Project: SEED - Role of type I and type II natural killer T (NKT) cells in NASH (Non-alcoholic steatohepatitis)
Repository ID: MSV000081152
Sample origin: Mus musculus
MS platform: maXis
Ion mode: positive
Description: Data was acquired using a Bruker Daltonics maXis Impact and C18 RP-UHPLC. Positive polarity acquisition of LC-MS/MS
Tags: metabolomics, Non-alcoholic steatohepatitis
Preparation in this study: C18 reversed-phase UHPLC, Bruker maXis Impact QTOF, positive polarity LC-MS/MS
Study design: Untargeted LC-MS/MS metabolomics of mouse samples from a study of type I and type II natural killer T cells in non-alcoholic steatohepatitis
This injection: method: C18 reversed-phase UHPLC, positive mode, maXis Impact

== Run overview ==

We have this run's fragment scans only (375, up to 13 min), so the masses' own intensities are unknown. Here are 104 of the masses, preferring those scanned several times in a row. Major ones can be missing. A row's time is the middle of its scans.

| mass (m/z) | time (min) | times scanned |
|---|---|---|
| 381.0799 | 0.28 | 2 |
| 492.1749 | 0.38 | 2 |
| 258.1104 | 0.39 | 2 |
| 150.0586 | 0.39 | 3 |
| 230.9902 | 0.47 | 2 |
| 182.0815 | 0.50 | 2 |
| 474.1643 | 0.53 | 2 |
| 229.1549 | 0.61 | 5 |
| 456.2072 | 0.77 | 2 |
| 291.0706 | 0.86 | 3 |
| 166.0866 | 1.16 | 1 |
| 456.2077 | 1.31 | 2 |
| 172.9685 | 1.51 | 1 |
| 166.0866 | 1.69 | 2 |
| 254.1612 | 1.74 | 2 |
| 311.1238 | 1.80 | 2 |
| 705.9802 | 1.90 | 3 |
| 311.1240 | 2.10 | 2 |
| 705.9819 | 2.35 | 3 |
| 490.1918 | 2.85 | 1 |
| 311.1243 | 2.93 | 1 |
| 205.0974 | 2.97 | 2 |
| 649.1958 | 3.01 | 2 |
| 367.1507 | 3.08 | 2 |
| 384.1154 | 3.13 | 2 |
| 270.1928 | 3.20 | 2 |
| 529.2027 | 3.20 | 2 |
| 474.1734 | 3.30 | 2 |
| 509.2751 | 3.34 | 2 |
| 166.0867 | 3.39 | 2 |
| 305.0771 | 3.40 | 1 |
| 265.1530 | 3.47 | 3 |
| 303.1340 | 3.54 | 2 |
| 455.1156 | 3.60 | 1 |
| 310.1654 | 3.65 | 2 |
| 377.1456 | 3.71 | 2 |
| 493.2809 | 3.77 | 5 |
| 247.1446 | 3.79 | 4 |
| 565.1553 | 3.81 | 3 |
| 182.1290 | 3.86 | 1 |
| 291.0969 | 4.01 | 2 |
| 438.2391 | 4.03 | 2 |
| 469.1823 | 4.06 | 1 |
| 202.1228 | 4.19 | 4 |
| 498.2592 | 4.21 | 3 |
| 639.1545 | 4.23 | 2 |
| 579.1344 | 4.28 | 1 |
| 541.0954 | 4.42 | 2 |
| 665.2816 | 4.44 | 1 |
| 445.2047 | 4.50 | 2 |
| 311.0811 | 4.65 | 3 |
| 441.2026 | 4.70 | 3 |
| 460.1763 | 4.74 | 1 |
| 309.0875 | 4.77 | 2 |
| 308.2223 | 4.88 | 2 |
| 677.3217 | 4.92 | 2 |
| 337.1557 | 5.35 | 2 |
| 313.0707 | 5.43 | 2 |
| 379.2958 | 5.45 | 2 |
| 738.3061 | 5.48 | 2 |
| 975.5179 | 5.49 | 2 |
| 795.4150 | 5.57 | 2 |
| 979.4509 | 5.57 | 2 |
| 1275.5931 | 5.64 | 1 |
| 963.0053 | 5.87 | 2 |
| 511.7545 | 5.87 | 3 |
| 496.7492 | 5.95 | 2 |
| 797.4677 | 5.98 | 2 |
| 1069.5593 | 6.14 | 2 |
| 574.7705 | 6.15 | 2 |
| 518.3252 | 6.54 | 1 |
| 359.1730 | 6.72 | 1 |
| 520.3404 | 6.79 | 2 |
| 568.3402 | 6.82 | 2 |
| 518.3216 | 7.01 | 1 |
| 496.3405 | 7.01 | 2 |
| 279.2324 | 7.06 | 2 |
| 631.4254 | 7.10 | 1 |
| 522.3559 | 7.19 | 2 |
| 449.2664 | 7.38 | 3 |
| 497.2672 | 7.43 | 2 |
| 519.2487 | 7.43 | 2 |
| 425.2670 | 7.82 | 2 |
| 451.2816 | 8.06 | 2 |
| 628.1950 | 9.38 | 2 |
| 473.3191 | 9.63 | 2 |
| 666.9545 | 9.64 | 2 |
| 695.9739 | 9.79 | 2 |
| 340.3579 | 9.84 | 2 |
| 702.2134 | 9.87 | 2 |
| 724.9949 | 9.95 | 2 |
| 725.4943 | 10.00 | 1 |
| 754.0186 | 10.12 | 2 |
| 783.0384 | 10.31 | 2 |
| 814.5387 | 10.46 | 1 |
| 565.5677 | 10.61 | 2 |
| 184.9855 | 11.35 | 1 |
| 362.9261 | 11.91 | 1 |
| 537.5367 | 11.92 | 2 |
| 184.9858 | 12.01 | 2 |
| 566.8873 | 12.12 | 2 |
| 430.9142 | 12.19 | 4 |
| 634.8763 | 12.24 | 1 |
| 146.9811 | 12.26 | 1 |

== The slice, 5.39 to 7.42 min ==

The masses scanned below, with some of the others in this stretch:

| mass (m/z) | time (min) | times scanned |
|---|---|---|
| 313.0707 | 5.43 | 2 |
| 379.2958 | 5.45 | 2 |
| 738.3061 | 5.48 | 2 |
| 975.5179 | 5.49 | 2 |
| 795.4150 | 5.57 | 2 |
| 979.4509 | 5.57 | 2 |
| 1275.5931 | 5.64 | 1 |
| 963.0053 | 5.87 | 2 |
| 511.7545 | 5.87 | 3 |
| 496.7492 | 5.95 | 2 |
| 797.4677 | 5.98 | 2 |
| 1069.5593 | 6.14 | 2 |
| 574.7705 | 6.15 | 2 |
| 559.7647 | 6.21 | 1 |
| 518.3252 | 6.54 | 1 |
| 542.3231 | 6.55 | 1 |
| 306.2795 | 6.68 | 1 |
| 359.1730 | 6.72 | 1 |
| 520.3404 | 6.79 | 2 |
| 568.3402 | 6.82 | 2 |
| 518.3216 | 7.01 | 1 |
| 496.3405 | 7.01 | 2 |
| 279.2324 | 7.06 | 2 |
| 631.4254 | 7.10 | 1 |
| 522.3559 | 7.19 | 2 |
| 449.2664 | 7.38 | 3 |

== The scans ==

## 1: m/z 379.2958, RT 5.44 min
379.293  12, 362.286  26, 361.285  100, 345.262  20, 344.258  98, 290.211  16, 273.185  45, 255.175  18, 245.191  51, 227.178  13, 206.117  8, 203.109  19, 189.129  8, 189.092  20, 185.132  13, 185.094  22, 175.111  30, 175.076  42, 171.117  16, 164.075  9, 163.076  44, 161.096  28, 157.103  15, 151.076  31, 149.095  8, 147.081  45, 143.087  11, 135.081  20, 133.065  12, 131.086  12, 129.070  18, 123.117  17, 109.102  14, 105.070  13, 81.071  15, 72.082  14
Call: Fragments: 361.285 C22H37N2O2+, 344.258 C22H34NO2+, 245.191 C17H25O+, 175.076 C11H11O2+, 163.076 C10H11O2+, 147.081 C10H11O+. C22H39N2O3+; most likely C22H38N2O3 as [M+H]+. No structure assigned. Confidence 0.77.

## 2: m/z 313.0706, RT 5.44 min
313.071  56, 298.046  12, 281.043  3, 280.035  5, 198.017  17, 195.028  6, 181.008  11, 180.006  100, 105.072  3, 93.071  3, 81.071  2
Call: C17H13O6+; most likely C17H12O6 as [M+H]+. No structure assigned. Confidence 1.00.
Ranked candidates for C17H12O6 [M+H]+: Betavulgarin, COc1c2c(cc3occ(-c4ccccc4O)c(=O)c13)OCO2: 49% | none of these: 51%

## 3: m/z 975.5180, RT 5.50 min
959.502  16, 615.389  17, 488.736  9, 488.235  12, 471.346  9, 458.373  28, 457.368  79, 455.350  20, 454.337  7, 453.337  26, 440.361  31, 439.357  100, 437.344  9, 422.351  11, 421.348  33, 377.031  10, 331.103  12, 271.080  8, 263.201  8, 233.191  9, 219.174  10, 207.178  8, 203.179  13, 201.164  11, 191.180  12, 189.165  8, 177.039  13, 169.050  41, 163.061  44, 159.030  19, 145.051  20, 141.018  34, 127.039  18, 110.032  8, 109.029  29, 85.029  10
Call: C48H79O20+; most likely C48H78O20 as [M+H]+. No structure assigned. Confidence 0.93.

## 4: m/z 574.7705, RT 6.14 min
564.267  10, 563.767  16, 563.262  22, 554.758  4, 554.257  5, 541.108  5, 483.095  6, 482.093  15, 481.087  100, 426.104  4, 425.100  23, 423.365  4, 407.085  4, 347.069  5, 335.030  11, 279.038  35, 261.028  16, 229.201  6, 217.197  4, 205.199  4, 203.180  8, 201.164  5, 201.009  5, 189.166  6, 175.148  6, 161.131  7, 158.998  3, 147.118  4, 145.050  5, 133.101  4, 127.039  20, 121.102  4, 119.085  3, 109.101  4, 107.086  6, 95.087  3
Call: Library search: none. No confident formula. Low-mass fragments fit 127.039 C6H7O3+, 107.086 C8H11+.

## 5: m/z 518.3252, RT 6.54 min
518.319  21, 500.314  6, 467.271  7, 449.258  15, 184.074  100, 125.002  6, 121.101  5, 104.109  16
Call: C26H49NO7P+; most likely C26H48NO7P as [M+H]+. No structure assigned. Confidence 0.87. Class: Glycerophospholipids.

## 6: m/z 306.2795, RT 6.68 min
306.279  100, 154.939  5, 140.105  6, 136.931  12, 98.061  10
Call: Ion formula probably C20H36NO+.

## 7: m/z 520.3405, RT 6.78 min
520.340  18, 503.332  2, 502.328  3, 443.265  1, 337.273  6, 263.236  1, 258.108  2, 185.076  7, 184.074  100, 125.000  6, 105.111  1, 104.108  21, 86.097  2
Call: LPC 18:2, C26H50NO7P, [M+H]+; lysophosphatidylcholine by its class-specific fragments.

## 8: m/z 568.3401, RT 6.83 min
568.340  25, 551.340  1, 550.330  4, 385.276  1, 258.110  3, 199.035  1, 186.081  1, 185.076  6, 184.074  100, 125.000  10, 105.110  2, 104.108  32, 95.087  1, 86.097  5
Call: Level 3: LPC 22:6 | C30H50NO7P | [M+H]+.

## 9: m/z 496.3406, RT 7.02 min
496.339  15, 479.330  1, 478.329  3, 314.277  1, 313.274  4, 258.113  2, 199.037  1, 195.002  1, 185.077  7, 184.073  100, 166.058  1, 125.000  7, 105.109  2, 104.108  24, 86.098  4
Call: lysophosphatidylcholine; LPC 16:0; C24H50NO7P; [M+H]+.

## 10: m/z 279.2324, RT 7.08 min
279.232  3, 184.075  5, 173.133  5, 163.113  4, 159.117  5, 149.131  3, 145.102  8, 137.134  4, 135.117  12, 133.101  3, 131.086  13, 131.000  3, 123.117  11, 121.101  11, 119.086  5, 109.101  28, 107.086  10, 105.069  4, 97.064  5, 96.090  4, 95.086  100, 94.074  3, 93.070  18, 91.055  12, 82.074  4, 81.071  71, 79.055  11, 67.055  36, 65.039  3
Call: Fragments: 109.101 C8H13+, 95.086 C7H11+, 81.071 C6H9+, 67.055 C5H7+. The ion is C18H31O2+. Confidence 1.00. Class: Fatty Acyls.

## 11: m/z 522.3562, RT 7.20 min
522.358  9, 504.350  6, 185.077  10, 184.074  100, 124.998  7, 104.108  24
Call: LPC 18:1, C26H52NO7P, [M+H]+; lysophosphatidylcholine by its class-specific fragments.

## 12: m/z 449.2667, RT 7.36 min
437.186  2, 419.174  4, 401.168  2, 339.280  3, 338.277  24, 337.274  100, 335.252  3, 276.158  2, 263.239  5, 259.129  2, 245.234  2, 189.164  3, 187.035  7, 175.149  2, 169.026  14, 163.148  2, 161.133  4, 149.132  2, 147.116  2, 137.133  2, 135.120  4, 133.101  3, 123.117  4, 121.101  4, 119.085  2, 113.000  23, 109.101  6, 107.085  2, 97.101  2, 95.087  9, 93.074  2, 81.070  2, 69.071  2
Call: C22H42O7P+; most likely C22H41O7P as [M+H]+. No structure assigned. Confidence 0.95. Class: Glycerophospholipids.
Ranked candidates for C22H41O7P [M+H]+: CCCCCC=CCC=CCCCCCCCC(=O)OCC(O)COP(=O)(O)OC: 44% | CCCCCC=CCC=CCCCCCCCC(=O)OC(CO)COP(=O)(O)OC (in silico): 5% | none of these: 51%

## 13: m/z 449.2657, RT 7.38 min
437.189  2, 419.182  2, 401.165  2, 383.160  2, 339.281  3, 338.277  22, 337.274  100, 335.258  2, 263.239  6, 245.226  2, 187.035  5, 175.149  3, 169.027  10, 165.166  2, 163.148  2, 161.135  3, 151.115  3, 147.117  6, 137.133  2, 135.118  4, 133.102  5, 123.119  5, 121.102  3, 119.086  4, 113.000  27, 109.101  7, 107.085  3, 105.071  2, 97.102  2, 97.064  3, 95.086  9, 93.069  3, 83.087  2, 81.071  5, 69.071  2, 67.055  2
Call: C22H42O7P+; most likely C22H41O7P as [M+H]+. No structure assigned. Confidence 0.96. Class: Glycerophospholipids.
Ranked candidates for C22H41O7P [M+H]+: CCCCCC=CCC=CCCCCCCCC(=O)OCC(O)COP(=O)(O)OC: 44% | CCCCCC=CCC=CCCCCCCCC(=O)OC(CO)COP(=O)(O)OC (in silico): 5% | none of these: 51%

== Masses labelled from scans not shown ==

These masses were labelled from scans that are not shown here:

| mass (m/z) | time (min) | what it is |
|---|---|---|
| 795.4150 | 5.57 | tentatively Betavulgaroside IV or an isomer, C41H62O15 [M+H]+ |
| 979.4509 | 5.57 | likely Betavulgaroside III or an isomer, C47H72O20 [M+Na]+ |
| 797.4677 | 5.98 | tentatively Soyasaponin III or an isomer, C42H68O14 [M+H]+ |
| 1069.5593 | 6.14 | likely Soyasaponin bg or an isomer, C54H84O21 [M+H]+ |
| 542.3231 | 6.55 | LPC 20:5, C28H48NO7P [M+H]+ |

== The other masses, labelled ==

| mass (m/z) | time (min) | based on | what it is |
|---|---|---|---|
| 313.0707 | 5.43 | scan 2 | probably C17H12O6 [M+H]+ |
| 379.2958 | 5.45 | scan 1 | probably C22H38N2O3 [M+H]+ |
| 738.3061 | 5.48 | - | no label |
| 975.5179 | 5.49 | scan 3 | probably C48H78O20 [M+H]+ |
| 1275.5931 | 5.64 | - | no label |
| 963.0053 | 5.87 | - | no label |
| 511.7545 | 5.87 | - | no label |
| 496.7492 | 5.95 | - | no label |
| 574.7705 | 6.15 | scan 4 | no label |
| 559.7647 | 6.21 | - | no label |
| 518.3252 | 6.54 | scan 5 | probably C26H48NO7P [M+H]+ |
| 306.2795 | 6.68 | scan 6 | tentatively C20H36NO+ |
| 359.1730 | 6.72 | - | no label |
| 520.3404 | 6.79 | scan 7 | LPC 18:2, C26H50NO7P [M+H]+ |
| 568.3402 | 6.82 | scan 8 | LPC 22:6, C30H50NO7P [M+H]+ |
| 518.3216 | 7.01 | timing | probably [M+Na]+ of the molecule that gives 496.3405 (LPC 16:0) |
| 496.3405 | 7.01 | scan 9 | LPC 16:0, C24H50NO7P [M+H]+ |
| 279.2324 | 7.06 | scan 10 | C18H31O2+ |
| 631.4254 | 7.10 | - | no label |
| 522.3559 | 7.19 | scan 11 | LPC 18:1, C26H52NO7P [M+H]+ |
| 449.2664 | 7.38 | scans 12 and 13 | probably C22H41O7P [M+H]+ |

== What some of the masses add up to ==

- At 7.01 min, 2 masses probably come from one molecule, LPC 16:0 (C24H50NO7P): 496.3405 [M+H]+ and 518.3216 [M+Na]+.